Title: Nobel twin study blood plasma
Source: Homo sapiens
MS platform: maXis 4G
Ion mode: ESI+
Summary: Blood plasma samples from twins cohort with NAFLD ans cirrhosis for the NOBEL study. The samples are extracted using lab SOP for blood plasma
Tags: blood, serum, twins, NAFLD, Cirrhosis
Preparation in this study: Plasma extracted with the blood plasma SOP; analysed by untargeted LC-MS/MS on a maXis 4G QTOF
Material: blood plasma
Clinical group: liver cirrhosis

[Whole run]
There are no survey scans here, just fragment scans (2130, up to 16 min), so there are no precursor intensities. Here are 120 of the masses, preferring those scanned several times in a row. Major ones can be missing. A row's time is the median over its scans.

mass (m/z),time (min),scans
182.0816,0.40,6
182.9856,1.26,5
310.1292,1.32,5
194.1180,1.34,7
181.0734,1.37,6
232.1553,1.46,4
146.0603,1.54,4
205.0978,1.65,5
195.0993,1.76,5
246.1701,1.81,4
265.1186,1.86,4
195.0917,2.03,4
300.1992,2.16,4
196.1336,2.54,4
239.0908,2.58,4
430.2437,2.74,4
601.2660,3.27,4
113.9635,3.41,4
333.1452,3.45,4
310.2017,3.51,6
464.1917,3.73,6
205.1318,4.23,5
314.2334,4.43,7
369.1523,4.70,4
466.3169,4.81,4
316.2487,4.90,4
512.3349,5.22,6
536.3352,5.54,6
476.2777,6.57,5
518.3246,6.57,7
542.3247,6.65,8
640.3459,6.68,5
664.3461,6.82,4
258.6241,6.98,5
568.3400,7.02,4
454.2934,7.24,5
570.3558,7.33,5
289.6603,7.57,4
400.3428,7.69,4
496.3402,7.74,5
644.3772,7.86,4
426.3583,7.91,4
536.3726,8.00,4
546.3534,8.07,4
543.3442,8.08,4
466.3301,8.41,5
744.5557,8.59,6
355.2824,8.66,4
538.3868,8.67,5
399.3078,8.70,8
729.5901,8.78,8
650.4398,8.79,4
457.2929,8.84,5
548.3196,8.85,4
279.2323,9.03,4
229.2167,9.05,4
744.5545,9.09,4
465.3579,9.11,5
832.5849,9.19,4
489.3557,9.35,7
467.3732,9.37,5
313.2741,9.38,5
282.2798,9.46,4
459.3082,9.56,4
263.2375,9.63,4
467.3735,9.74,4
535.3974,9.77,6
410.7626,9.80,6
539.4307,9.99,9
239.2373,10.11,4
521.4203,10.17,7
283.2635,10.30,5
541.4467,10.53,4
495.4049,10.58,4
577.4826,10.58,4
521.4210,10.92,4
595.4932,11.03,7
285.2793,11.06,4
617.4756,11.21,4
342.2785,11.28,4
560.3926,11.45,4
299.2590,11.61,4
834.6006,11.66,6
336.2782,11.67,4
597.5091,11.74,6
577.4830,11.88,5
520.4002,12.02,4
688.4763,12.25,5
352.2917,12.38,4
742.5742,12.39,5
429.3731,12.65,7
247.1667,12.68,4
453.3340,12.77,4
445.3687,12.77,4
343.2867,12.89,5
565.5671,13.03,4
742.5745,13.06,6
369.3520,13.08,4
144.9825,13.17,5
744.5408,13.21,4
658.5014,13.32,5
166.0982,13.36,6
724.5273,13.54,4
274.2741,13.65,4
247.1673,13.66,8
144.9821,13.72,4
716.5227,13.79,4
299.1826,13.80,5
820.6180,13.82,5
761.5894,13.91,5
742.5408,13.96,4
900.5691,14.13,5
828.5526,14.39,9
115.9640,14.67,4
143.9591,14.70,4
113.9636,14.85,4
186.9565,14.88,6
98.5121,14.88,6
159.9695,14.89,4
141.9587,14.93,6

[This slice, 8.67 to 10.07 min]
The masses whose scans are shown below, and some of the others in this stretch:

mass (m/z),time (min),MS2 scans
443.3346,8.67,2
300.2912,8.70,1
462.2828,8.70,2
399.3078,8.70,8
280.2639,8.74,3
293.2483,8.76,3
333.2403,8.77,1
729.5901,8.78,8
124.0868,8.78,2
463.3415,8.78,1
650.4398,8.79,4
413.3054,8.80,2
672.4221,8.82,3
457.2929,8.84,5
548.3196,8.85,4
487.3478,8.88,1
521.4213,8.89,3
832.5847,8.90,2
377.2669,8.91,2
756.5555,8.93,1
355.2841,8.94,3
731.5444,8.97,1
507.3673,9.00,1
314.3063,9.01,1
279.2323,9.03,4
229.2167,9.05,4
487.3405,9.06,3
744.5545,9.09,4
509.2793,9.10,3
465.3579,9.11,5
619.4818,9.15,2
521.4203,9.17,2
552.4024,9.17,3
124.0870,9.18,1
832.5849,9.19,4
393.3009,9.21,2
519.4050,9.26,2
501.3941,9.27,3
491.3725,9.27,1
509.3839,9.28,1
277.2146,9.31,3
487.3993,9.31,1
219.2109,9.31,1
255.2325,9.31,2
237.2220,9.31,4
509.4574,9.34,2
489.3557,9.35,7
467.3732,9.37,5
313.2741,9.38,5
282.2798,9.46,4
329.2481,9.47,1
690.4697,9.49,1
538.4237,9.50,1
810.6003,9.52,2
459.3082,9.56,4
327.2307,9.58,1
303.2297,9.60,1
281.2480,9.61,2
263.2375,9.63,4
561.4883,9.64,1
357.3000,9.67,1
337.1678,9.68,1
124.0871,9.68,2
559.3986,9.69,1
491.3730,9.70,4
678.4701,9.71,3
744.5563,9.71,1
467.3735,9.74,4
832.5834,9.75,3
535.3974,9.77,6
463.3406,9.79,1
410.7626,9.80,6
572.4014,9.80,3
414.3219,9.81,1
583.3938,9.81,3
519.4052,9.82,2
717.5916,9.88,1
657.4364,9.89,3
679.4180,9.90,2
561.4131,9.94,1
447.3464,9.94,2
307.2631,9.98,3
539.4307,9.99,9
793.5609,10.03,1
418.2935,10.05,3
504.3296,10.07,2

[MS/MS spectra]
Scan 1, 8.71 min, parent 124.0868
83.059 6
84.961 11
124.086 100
Ion formula C6H10N3+; adduct and structure open. A better scan would help confirm this.

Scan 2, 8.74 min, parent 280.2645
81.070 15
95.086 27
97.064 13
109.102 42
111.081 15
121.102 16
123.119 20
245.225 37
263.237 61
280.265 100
A weak lead: FA 18:2 amide, C18H33NO, [M+H]+. (p = 0.56).
Fragment ions:
- 280.265 precursor
- 263.237 C18H31O+ loss of NH3
- 245.225 C18H29+ loss of H2O + NH3
- 121.102 C9H13+
- 111.081 C7H11O+
- 109.102 C8H13+
- 97.064 C6H9O+
- 95.086 C7H11+
- 81.070 C6H9+

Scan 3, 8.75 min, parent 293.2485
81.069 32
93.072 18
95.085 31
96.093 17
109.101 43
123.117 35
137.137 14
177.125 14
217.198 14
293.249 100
Ion formula C19H33O2+; adduct and structure open.

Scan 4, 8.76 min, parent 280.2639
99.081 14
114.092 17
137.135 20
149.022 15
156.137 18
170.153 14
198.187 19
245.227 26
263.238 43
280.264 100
A weak lead: FA 18:2 amide, C18H33NO, [M+H]+.

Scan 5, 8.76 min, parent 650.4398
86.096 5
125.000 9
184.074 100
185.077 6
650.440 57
A weak lead: PC 25:1;O, C33H64NO9P, [M+H]+. (p = 0.54).
Fragment ions:
- 650.440 precursor
- 184.074 C5H15NO4P+
- 125.000 C2H6O4P+
- 86.096 C5H12N+

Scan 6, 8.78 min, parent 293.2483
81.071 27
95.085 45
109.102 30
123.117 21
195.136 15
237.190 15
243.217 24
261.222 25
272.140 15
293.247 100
Ion formula C19H33O2+; adduct and structure open.

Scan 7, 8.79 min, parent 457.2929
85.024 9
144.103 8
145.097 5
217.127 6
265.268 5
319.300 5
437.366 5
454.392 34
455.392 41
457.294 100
Fragments with one fitting formula: 145.097 C6H13N2O2+. No formula scored well. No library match.

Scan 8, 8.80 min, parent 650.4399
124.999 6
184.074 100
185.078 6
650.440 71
A weak lead: PC 25:1;O, C33H64NO9P, [M+H]+. (p = 0.54).
Fragment ions:
- 650.440 precursor
- 184.074 C5H15NO4P+
- 124.999 C2H6O4P+

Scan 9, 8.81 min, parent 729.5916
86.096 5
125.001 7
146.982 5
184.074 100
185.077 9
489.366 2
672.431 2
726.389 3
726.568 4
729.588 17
A weak lead: SM 36:2;O2, C41H81N2O6P, [M+H]+. A better scan would help confirm this. (p = 0.69).
Fragment ions:
- 729.588 precursor
- 184.074 C5H15NO4P+
- 86.096 C5H12N+

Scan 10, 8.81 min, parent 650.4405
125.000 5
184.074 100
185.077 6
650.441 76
A weak lead: PC 25:1;O, C33H64NO9P, [M+H]+. (p = 0.54).
Fragment ions:
- 650.441 precursor
- 184.074 C5H15NO4P+
- 125.000 C2H6O4P+

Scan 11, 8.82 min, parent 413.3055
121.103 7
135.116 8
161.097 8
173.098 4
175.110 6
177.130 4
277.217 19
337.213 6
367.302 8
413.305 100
Ion formula probably C27H41O3+.

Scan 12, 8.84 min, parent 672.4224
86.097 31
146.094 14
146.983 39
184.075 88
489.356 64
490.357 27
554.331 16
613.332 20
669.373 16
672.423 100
Appears at about the same time as scan 5, and together they fit one molecule, C33H64NO9P, as [M+H]+ there and [M+Na]+ here. The ion is then C33H64NNaO9P+.
Fragment ions:
- 672.423 precursor
- 184.075 C12H10NO+
- 146.983 C2H5NaO4P+
- 146.094 C8H13NNa+
- 86.097 C5H12N+

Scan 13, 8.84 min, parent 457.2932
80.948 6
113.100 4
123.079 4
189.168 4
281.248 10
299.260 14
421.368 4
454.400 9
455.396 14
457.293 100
No formula scored well. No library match.

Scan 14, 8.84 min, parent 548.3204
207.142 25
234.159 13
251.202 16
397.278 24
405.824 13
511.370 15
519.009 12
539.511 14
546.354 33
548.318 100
No formula scored well. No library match.

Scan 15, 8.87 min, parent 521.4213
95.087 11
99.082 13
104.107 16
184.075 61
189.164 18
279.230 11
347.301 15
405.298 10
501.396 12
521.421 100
Fragments with one fitting formula: 104.107 C5H14NO+. No formula scored well. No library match.

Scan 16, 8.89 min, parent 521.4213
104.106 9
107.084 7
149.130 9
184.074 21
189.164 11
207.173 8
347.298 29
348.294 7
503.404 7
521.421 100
No formula scored well. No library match.

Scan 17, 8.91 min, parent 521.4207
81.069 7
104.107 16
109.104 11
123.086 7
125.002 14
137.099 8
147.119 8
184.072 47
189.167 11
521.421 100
Fragments with one fitting formula: 104.107 C5H14NO+. No formula scored well. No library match.

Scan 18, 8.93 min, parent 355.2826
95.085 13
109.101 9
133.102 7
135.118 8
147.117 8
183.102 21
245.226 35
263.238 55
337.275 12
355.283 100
A weak lead: MG 18:2, C21H38O4, [M+H]+. A better scan would help confirm this. (p = 0.66).
Fragment ions:
- 355.283 precursor
- 337.275 C21H37O3+ loss of H2O
- 263.238 C18H31O+ loss of C3H8O3
- 245.226 C18H29+
- 183.102 C10H15O3+
- 147.117 C11H15+
- 133.102 C10H13+
- 109.101 C8H13+
- 95.085 C7H11+

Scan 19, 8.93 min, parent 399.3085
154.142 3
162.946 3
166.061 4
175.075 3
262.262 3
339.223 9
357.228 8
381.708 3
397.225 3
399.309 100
No formula scored well. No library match.

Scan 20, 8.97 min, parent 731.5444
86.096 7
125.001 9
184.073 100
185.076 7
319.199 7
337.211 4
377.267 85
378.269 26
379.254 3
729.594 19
Elutes with scan 18, and the two masses fit one molecule, C21H38O4, as [M+H]+ there and [2M+Na]+ here. Going by this scan only: Ion formula probably C40H77NO8P+. The selected precursor is its M+1 isotope peak. (p = 0.76)

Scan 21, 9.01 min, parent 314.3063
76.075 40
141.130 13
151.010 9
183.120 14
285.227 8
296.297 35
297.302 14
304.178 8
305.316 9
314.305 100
Ion formula C19H40NO2+; adduct and structure open.

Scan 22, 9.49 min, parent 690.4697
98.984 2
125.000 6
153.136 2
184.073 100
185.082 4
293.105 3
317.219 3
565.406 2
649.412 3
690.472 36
A weak lead: PC 28:2;O, C36H68NO9P, [M+H]+. (p = 0.72).
Fragment ions:
- 690.472 precursor
- 184.073 C5H15NO4P+
- 125.000 C2H6O4P+

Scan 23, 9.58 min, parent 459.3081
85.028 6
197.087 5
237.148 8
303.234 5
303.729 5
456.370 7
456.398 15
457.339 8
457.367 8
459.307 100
Fragments with one fitting formula: 85.028 C4H5O2+. No formula scored well. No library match.

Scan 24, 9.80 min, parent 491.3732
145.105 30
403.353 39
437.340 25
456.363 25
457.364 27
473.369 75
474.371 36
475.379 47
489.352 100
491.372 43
Ion formula probably C30H51O5+.

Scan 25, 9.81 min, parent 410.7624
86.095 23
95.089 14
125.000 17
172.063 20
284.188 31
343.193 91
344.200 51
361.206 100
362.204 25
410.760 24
No formula scored well. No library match.

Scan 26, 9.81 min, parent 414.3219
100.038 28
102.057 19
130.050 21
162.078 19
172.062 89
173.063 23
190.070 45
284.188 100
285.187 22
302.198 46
Ion formula probably C23H44NO5+.

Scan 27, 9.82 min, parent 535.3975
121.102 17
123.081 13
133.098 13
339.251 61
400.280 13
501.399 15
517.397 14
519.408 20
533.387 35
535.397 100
Ion formula probably C32H55O6+. A better scan would help confirm this.

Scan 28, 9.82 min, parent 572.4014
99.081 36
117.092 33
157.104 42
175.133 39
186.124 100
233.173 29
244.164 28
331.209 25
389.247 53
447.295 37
Fragments with one fitting formula: 117.092 C6H13O2+, 99.081 C6H11O+. No formula scored well. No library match.

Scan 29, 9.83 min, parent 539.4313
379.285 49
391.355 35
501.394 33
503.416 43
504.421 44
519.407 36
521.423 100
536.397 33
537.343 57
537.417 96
Ion formula probably C32H59O6+.

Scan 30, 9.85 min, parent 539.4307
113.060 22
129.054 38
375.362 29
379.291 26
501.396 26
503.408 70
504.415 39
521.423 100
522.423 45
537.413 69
Ion formula probably C32H59O6+.

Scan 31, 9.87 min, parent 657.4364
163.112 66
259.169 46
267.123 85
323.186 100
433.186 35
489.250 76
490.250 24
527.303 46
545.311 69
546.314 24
[M+H]+ of C39H60O8; best candidate, uncertain: CC(C)(C)c1cc(CCC(=O)OCC(CO)(CO)COC(=O)CCc2cc(C(C)(C)C)c(O)c(C(C)(C)C)c2)cc(C(C)(C)C)c1O. (p = 0.59). Likely class: Benzene and substituted derivatives.
Fragment ions:
- 545.311 C31H45O8+
- 527.303 C31H43O7+
- 489.250 C27H37O8+
- 433.186 C23H29O8+
- 323.186 C18H27O5+
- 267.123 C14H19O5+
- 259.169 C17H23O2+
- 163.112 C11H15O+
Possible structures for C39H60O8 [M+H]+ (probability):
- CC(C)(C)c1cc(CCC(=O)OCC(CO)(CO)COC(=O)CCc2cc(C(C)(C)C)c(O)c(C(C)(C)C)c2)cc(C(C)(C)C)c1O (0.59)
- CC(C)(C)c1cc(CCC(=O)OCC(C)(COC(=O)CCc2cc(C(C)(C)C)c(O)c(C(C)(C)C)c2)C(O)O)cc(C(C)(C)C)c1O (0.04)
- none of these (0.37)

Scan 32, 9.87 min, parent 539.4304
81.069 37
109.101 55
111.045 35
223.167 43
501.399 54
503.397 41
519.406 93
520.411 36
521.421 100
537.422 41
Ion formula probably C32H59O6+. Some main peaks are unassigned, so the spectrum may be mixed.

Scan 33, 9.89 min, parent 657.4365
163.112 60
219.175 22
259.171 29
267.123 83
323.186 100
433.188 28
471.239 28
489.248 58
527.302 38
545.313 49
[M+H]+ of C39H60O8; best candidate, uncertain: CC(C)(C)c1cc(CCC(=O)OCC(CO)(CO)COC(=O)CCc2cc(C(C)(C)C)c(O)c(C(C)(C)C)c2)cc(C(C)(C)C)c1O. (p = 0.59).
Fragment ions:
- 545.313 C31H45O8+
- 527.302 C31H43O7+
- 489.248 C27H37O8+
- 471.239 C27H35O7+
- 433.188 C23H29O8+
- 323.186 C18H27O5+
- 267.123 C14H19O5+
- 219.175 C15H23O+
- 163.112 C11H15O+
Possible structures for C39H60O8 [M+H]+ (probability):
- CC(C)(C)c1cc(CCC(=O)OCC(CO)(CO)COC(=O)CCc2cc(C(C)(C)C)c(O)c(C(C)(C)C)c2)cc(C(C)(C)C)c1O (0.59)
- CC(C)(C)c1cc(CCC(=O)OCC(C)(COC(=O)CCc2cc(C(C)(C)C)c(O)c(C(C)(C)C)c2)C(O)O)cc(C(C)(C)C)c1O (0.04)
- none of these (0.37)

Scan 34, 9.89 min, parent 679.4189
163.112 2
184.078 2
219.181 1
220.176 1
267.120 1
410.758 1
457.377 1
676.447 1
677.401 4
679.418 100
Appears at about the same time as scan 31, and the two masses fit one molecule, C39H60O8, as [M+H]+ there and [M+Na]+ here. The ion is then C39H60NaO8+.

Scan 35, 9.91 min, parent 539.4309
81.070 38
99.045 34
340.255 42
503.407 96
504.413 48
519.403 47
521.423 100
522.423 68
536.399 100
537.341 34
Ion formula probably C32H59O6+. Some main peaks are unassigned, so the spectrum may be mixed.

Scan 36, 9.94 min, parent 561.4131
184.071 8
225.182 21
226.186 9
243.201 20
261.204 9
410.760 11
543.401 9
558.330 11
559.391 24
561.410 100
Losses from the precursor: H2O to 543.401. No formula scored well. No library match.

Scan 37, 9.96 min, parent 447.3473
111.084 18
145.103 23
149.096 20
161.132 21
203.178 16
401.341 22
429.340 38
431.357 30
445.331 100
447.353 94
Losses from the precursor: CH2O2 to 401.341. Fragments with one fitting formula: 161.132 C12H17+. No formula scored well. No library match.

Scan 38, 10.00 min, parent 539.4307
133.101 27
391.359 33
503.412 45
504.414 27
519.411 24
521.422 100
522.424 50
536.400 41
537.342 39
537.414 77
Ion formula probably C32H59O6+.

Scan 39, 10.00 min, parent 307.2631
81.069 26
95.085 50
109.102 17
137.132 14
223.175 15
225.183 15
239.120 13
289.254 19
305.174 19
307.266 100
Losses from the precursor: H2O to 289.254. Fragments with one fitting formula: 137.132 C10H17+, 95.085 C7H11+. No formula scored well. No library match.

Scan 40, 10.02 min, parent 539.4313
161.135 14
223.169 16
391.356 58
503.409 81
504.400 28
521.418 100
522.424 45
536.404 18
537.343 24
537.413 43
Ion formula probably C32H59O6+. (p = 0.56).
Fragment ions:
- 521.418 C32H57O5+ loss of H2O
- 503.409 C32H55O4+ loss of 2 H2O
- 391.356 C26H47O2+
- 223.169 C14H23O2+

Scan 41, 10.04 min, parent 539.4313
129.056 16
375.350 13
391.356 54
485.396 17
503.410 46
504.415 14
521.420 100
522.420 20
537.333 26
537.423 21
Ion formula probably C32H59O6+. (p = 0.80).
Fragment ions:
- 521.420 C32H57O5+ loss of H2O
- 503.410 C32H55O4+ loss of 2 H2O
- 391.356 C26H47O2+
- 129.056 C6H9O3+

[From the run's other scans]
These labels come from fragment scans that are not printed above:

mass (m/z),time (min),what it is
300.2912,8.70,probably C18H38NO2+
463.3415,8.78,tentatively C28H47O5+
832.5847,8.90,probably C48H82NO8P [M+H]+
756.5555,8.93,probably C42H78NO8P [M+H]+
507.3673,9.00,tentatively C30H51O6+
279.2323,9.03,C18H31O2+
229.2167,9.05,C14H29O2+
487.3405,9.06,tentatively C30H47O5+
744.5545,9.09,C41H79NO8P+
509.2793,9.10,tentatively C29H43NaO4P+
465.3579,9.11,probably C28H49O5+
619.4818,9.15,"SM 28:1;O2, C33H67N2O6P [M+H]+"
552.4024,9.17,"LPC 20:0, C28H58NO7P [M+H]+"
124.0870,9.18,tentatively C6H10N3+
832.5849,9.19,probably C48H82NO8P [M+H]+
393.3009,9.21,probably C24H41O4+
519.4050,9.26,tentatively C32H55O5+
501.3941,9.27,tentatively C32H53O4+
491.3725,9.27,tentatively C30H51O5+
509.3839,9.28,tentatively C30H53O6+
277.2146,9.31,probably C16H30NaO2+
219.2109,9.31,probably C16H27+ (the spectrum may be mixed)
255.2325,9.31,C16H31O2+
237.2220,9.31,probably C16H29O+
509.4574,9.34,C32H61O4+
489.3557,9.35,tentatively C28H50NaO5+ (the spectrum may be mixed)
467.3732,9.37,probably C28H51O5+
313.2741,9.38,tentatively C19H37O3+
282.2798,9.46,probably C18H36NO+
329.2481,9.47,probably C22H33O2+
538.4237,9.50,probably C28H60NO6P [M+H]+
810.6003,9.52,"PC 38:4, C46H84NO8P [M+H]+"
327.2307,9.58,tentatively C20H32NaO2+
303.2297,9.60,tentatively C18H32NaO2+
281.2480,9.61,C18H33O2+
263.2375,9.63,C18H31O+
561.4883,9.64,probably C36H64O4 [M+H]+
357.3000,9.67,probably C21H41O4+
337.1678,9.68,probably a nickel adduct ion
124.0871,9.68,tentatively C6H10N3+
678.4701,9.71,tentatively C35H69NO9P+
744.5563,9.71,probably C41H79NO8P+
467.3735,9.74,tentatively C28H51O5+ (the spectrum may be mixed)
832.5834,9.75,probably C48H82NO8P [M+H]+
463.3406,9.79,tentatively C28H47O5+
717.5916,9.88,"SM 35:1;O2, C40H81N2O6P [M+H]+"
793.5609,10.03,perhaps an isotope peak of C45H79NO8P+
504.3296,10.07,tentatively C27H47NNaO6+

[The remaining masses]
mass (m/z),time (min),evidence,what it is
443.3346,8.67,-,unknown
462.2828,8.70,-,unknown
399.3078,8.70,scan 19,unknown
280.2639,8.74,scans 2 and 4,"tentatively FA 18:2 amide, C18H33NO [M+H]+"
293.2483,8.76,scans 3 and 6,probably C19H33O2+
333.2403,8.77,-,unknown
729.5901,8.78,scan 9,"tentatively SM 36:2;O2, C41H81N2O6P [M+H]+"
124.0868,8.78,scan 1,probably C6H10N3+
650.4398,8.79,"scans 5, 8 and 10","tentatively PC 25:1;O, C33H64NO9P [M+H]+"
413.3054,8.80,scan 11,tentatively C27H41O3+
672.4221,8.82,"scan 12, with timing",probably [M+Na]+ of the molecule that gives 650.4398 (tentatively PC 25:1;O)
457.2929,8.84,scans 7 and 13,unknown
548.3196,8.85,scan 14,unknown
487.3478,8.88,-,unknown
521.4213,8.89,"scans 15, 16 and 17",unknown
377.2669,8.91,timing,probably [M+Na]+ of the molecule that gives 355.2841 (tentatively MG 18:2)
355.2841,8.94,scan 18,"tentatively MG 18:2, C21H38O4 [M+H]+"
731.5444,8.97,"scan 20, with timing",probably [2M+Na]+ of the molecule that gives 355.2841 (tentatively MG 18:2)
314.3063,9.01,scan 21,probably C19H40NO2+
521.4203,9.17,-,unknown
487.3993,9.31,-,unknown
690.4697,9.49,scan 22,"tentatively PC 28:2;O, C36H68NO9P [M+H]+"
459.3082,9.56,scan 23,unknown
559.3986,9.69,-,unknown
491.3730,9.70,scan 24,tentatively C30H51O5+
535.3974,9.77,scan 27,tentatively C32H55O6+
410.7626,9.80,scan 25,unknown
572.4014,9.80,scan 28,unknown
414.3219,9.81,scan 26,tentatively C23H44NO5+
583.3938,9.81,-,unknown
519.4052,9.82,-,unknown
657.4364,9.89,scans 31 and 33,"tentatively CC(C)(C)c1cc(CCC(=O)OCC(CO)(CO)COC(=O)CCc2cc(C(C)(C)C)c(O)c(C(C)(C)C)c2)cc(C(C)(C)C)c1O, C39H60O8 [M+H]+, usually a lab contaminant"
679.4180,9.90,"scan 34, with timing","probably [M+Na]+ of the molecule that gives 657.4364 (C39H60O8), usually a lab contaminant"
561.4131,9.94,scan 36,unknown
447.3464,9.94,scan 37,unknown
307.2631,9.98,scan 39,unknown
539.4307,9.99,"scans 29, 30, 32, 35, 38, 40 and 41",tentatively C32H59O6+
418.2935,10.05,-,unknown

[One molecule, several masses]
- At 8.79 min, 2 masses probably come from one molecule, tentatively PC 25:1;O (C33H64NO9P): 650.4398 [M+H]+ and 672.4221 [M+Na]+.
- At 8.94 min, 3 masses probably come from one molecule, tentatively MG 18:2 (C21H38O4): 355.2841 [M+H]+, 377.2669 [M+Na]+ and 731.5444 [2M+Na]+.
- At 9.89 min, 2 masses probably come from one molecule, tentatively CC(C)(C)c1cc(CCC(=O)OCC(CO)(CO)COC(=O)CCc2cc(C(C)(C)C)c(O)c(C(C)(C)C)c2)cc(C(C)(C)C)c1O (C39H60O8), usually a lab contaminant: 657.4364 [M+H]+ and 679.4180 [M+Na]+.